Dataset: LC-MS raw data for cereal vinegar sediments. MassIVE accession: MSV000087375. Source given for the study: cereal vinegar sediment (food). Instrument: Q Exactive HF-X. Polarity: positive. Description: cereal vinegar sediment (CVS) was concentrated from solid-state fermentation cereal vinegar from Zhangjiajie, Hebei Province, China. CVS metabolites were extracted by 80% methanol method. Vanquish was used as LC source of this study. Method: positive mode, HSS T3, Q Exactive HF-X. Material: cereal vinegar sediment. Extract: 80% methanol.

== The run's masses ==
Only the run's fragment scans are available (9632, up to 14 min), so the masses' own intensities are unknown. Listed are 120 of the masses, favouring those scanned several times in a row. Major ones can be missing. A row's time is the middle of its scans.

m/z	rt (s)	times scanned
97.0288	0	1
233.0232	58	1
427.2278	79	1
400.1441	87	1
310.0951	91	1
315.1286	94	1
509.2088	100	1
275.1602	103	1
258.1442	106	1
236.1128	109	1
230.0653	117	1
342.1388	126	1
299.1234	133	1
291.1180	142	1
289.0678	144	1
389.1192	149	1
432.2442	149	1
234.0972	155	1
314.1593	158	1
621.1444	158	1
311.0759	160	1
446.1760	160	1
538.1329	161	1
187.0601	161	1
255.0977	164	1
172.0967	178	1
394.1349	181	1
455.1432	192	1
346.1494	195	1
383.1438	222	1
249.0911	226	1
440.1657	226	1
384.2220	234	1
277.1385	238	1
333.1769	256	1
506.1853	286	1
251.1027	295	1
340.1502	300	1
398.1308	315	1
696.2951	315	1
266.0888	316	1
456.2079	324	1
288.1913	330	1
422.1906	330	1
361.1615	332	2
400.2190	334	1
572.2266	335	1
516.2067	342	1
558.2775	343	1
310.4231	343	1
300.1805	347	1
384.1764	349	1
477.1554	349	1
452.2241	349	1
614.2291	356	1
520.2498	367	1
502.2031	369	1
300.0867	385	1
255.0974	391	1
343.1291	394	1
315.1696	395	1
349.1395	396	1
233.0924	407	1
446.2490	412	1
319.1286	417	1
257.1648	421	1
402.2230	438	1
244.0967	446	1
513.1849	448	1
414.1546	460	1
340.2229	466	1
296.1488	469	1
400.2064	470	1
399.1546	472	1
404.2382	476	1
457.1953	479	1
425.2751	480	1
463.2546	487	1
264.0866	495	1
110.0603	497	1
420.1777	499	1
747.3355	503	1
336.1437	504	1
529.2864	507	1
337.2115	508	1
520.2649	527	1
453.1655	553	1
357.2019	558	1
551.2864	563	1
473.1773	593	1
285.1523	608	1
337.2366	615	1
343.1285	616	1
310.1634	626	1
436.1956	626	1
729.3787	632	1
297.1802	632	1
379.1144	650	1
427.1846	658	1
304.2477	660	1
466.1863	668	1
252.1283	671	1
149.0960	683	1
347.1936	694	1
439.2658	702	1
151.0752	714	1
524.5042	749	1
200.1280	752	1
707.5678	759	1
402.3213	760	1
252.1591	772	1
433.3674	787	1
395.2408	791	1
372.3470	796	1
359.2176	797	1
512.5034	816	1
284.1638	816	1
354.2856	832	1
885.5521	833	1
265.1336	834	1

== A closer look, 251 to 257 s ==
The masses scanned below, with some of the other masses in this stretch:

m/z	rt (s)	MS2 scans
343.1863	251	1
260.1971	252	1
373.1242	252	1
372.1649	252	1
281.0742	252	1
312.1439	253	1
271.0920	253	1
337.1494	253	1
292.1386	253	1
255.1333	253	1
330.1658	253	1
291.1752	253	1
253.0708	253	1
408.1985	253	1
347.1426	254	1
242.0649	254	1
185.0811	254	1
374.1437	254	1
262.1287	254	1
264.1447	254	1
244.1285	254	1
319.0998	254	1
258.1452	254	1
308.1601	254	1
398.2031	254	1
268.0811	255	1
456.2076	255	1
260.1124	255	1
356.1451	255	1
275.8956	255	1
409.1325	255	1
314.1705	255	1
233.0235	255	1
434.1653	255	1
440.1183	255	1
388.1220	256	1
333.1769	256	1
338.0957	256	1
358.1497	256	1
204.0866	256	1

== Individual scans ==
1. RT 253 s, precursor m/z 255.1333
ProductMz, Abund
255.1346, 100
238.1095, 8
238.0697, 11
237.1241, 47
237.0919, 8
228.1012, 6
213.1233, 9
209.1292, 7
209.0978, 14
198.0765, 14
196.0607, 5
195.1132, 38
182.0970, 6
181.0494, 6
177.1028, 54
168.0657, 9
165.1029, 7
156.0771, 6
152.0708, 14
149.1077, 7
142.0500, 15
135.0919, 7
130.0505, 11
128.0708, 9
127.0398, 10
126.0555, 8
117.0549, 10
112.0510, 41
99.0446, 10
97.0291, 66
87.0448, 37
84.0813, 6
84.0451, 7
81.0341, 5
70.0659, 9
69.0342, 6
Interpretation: Best ion formula, uncertain: C12H19N2O4+. This ion alone may not settle the call. Confidence 0.86.

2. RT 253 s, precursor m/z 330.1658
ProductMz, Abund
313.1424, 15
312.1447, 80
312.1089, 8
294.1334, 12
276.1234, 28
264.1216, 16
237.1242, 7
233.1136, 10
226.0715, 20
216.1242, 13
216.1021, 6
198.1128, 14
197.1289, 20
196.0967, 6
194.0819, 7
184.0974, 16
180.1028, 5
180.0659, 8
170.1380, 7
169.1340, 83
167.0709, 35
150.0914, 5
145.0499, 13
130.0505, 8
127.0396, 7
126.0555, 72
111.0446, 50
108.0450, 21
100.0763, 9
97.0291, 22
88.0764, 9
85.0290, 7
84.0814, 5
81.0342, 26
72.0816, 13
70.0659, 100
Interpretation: Low-mass fragments fit 169.1340 C9H17N2O+, 126.0555 C6H8NO2+, 111.0446 C6H7O2+, 81.0342 C5H5O+, 70.0659 C4H8N+. Commonly read as 70.0659 (proline immonium), though other structures fit.

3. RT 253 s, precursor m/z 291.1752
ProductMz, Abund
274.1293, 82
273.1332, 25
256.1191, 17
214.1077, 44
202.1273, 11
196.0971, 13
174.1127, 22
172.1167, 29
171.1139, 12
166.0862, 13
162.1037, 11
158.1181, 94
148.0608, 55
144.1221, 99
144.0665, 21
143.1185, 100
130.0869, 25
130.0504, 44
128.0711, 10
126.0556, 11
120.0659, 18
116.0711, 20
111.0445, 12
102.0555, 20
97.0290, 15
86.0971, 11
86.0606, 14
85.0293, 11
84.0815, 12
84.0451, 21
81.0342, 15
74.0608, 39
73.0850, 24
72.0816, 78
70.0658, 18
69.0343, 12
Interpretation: Low-mass fragments fit 158.1181 C8H16NO2+, 143.1185 C7H15N2O+, 130.0504 C5H8NO3+, 74.0608 C3H8NO+, 72.0816 C4H10N+.

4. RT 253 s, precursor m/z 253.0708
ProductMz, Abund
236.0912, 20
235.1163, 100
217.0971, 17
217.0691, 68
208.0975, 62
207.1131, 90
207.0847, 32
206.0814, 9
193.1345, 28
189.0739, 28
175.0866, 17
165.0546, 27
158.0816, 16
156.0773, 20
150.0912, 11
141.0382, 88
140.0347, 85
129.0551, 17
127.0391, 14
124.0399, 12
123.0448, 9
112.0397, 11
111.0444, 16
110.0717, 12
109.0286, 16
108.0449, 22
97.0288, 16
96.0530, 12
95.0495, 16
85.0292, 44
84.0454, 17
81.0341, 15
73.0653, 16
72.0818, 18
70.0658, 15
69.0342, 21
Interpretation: Low-mass fragments fit 156.0773 C6H10N3O2+, 129.0551 C6H9O3+, 108.0449 C6H6NO+, 85.0292 C4H5O2+, 69.0342 C4H5O+.

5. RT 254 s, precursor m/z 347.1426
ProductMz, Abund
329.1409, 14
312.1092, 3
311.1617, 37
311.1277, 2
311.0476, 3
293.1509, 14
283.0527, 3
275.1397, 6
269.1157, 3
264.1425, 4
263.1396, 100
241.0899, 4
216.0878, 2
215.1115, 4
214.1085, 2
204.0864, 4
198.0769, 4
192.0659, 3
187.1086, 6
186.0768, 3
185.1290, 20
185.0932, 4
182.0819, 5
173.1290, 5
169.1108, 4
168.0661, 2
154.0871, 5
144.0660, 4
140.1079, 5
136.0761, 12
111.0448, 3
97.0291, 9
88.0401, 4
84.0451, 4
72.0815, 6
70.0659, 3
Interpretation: Low-mass fragments fit 173.1290 C8H17N2O2+, 140.1079 C8H14NO+, 136.0761 C8H10NO+, 97.0291 C5H5O2+, 72.0815 C4H10N+.

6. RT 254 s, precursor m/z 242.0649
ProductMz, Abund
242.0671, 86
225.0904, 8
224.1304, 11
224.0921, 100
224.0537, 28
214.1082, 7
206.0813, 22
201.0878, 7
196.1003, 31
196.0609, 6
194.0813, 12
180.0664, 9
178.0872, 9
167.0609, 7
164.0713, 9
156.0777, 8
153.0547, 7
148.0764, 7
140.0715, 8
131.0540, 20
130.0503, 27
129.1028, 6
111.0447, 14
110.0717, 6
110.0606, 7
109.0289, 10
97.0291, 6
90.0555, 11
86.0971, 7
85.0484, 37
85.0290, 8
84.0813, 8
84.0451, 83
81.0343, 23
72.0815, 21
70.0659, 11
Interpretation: Low-mass fragments fit 130.0503 C5H8NO3+, 111.0447 C6H7O2+, 84.0451 C4H6NO+, 81.0343 C5H5O+, 72.0815 C4H10N+. Commonly read as 84.0451 (glutamate or glutamine fragment), though other structures fit.

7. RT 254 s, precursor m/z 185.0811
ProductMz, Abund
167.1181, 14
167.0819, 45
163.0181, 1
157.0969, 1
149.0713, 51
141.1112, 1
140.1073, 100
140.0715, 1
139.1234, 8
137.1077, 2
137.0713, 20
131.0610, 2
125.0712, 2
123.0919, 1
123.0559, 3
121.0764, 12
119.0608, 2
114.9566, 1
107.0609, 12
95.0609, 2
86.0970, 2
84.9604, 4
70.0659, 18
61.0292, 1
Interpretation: Low-mass fragments fit 137.0713 C7H9N2O+, 121.0764 C7H9N2+, 107.0609 C6H7N2+.

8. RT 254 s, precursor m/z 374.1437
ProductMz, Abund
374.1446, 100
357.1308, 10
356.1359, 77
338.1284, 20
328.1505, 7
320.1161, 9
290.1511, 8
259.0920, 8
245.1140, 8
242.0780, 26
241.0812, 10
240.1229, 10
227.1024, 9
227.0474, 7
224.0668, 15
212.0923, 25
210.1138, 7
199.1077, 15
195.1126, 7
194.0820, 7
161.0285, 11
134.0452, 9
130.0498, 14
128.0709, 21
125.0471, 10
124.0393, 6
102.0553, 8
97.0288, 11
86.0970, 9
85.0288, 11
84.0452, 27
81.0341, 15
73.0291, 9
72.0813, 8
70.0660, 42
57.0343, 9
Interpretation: Mass differences fit H2O to 356.1359, C6H10O5 to 212.0923. Low-mass fragments fit 128.0709 C6H10NO2+, 97.0288 C5H5O2+, 84.0452 C4H6NO+, 81.0341 C5H5O+, 70.0660 C4H8N+. Commonly read as 84.0452 (glutamate or glutamine fragment), 70.0660 (proline immonium), though other structures fit.

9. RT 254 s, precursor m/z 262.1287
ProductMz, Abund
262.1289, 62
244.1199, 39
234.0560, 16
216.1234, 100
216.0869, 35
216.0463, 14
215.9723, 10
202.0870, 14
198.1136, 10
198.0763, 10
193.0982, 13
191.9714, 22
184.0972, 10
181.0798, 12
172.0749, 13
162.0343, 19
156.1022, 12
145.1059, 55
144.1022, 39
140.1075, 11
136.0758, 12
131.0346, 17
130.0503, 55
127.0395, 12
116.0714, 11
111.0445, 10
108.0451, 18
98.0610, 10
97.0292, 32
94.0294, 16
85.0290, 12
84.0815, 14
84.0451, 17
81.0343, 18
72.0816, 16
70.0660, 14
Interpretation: Assigned ions: 216.1234 C10H18NO4+, 144.1022 C7H14NO2+, 130.0503 C5H8NO3+. Ion C11H20NO6+, likely [M+H]+ of C11H19NO6; structure open. Confidence 0.93. Class: Carboxylic acids and derivatives.

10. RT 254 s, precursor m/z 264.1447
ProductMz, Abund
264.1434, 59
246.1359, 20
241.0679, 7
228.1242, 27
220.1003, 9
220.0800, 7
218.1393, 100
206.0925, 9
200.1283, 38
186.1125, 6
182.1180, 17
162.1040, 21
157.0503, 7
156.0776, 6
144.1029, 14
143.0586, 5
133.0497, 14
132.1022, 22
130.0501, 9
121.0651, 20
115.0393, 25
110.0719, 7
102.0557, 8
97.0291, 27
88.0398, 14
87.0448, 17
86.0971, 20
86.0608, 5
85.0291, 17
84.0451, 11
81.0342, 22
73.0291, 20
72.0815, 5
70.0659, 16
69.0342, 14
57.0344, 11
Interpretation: Mass differences fit H2O to 246.1359, 2 H2O to 228.1242, CH2O2 to 218.1393, C5H8O4 to 132.1022. Low-mass fragments fit 132.1022 C6H14NO2+, 115.0393 C5H7O3+, 86.0971 C5H12N+, 85.0291 C4H5O2+, 73.0291 C3H5O2+. Commonly read as 86.0971 (leucine or isoleucine immonium), though other structures fit.

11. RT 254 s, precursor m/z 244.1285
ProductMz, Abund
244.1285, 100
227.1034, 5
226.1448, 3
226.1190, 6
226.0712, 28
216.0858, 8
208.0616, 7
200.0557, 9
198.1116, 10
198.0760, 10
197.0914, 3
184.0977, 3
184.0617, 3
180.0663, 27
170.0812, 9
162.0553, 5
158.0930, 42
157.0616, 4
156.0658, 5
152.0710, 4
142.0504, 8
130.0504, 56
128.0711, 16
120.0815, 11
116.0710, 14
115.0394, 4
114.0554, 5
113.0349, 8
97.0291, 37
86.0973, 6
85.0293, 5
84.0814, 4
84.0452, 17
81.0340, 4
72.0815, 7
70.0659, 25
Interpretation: Mass differences fit H2O to 226.1190. Low-mass fragments fit 158.0930 C6H12N3O2+, 130.0504 C5H8NO3+, 97.0291 C5H5O2+, 84.0452 C4H6NO+, 70.0659 C4H8N+. Commonly read as 84.0452 (glutamate or glutamine fragment), 70.0659 (proline immonium), though other structures fit.

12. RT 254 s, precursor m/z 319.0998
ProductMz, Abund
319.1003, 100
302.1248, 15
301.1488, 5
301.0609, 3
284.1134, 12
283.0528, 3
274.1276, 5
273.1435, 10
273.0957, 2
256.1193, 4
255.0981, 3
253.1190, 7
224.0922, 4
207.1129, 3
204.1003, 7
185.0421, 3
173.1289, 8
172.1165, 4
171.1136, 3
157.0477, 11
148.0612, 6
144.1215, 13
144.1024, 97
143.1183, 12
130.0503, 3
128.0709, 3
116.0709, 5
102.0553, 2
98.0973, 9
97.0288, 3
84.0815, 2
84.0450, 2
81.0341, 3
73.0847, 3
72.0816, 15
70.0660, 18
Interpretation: Mass differences fit C6H10O5 to 157.0477. Low-mass fragments fit 144.1024 C7H14NO2+, 98.0973 C6H12N+, 72.0816 C4H10N+, 70.0660 C4H8N+. Commonly read as 70.0660 (proline immonium), though other structures fit.

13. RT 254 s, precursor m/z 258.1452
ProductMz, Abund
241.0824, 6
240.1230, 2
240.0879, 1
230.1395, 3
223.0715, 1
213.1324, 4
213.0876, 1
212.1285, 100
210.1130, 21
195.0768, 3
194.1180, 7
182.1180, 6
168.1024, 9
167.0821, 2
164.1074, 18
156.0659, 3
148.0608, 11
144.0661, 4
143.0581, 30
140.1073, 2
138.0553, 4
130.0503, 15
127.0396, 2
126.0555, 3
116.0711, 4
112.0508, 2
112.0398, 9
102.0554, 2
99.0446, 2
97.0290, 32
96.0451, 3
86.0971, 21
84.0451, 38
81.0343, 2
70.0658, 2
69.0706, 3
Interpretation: Low-mass fragments fit 164.1074 C10H14NO+, 130.0503 C5H8NO3+, 97.0290 C5H5O2+, 86.0971 C5H12N+, 84.0451 C4H6NO+. Commonly read as 86.0971 (leucine or isoleucine immonium), 84.0451 (glutamate or glutamine fragment), though other structures fit. Tentative formulas, best first: C11H20N3O4+ 0.11.

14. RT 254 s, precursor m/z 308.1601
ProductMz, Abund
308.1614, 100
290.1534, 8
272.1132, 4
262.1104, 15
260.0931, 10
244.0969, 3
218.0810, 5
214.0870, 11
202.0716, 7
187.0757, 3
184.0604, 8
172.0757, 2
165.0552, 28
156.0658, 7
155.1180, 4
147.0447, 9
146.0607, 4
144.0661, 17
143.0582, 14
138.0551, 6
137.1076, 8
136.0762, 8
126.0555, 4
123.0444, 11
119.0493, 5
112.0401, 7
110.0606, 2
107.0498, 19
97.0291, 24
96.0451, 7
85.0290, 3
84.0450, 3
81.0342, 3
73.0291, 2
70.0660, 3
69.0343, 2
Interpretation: Fragments: 165.0552 C9H9O3+, 144.0661 C6H10NO3+, 107.0498 C7H7O+, 97.0291 C5H5O2+. Level 4: C15H21N3O4 | [M+H]+.

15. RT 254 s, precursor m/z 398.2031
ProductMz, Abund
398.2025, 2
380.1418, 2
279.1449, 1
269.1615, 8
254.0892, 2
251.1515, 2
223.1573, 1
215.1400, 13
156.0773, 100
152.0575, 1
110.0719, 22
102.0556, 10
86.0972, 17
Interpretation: Tentatively CC(C)CC(NC(=O)C(N)CCC(=O)O)C(=O)NC(Cc1cnc[nH]1)C(=O)O or a related isomer (C17H27N5O6, [M+H]+). Confidence 0.51.

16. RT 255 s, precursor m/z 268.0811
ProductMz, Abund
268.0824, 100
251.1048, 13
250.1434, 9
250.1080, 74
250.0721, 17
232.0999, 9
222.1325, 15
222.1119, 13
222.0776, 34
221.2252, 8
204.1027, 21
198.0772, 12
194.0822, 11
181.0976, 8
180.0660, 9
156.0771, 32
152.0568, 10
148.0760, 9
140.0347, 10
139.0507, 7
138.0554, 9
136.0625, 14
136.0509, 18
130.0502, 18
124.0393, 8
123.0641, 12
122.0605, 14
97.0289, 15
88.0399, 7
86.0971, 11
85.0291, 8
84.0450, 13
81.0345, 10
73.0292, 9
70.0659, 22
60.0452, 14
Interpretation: Mass differences fit H2O to 250.0721, CH2O2 to 222.0776, C2H2O3 to 194.0822. Low-mass fragments fit 156.0771 C6H10N3O2+, 130.0502 C5H8NO3+, 122.0605 C7H8NO+, 97.0289 C5H5O2+, 70.0659 C4H8N+. Commonly read as 70.0659 (proline immonium), though other structures fit.

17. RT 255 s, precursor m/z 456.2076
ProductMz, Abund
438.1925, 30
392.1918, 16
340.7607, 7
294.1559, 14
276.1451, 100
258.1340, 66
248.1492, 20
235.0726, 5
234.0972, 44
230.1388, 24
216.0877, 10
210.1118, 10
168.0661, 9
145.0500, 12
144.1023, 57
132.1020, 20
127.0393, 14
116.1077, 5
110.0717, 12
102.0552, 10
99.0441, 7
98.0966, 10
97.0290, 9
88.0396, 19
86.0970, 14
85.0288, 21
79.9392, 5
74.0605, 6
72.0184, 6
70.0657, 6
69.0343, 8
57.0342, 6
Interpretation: Fragments: 276.1451 C12H22NO6+, 258.1340 C12H20NO5+. Ion C18H34NO12+, likely [M+H]+ of C18H33NO12; structure open. Confidence 0.99.

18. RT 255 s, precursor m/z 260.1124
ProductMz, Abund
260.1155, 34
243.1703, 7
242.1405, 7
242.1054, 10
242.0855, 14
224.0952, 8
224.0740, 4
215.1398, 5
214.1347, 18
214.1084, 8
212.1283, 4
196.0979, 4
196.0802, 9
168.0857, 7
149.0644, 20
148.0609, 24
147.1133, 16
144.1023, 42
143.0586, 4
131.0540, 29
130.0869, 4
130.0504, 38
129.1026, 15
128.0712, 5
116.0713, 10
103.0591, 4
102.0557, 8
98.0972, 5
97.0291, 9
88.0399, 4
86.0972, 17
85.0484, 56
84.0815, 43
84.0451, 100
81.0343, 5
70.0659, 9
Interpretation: Assigned product ions: 144.1023 C7H14NO2+, 84.0815 C5H10N+, 84.0451 C4H6NO+. Ion C11H18NO6+, likely [M+H]+ of C11H17NO6; structure open. Confidence 0.97.

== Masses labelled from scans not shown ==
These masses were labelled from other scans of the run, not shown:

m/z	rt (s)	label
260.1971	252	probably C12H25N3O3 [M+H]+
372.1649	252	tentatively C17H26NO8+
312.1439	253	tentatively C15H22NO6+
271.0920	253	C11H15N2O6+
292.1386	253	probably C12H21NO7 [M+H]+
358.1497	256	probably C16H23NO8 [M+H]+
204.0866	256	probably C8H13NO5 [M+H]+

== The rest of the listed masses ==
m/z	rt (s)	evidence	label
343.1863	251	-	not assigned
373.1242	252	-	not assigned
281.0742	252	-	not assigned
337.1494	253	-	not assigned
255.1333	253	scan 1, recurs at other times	tentatively C12H19N2O4+ (perhaps background, or a peak's tail)
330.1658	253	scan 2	not assigned
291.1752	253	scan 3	not assigned
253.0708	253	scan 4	not assigned
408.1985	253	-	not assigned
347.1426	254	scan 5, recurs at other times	not assigned (perhaps background, or a peak's tail)
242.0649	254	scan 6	not assigned
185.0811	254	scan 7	not assigned
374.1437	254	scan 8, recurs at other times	not assigned (perhaps background, or a peak's tail)
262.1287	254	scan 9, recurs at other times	probably C11H19NO6 [M+H]+ (perhaps background, or a peak's tail)
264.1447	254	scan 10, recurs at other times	not assigned (perhaps background, or a peak's tail)
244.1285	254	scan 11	not assigned
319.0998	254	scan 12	not assigned
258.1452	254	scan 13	not assigned
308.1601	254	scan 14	probably C15H21N3O4 [M+H]+
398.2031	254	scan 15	tentatively CC(C)CC(NC(=O)C(N)CCC(=O)O)C(=O)NC(Cc1cnc[nH]1)C(=O)O or an isomer, C17H27N5O6 [M+H]+
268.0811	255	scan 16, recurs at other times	not assigned (perhaps background, or a peak's tail)
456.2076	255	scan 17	probably C18H33NO12 [M+H]+
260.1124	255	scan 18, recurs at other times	probably C11H17NO6 [M+H]+ (perhaps background, or a peak's tail)
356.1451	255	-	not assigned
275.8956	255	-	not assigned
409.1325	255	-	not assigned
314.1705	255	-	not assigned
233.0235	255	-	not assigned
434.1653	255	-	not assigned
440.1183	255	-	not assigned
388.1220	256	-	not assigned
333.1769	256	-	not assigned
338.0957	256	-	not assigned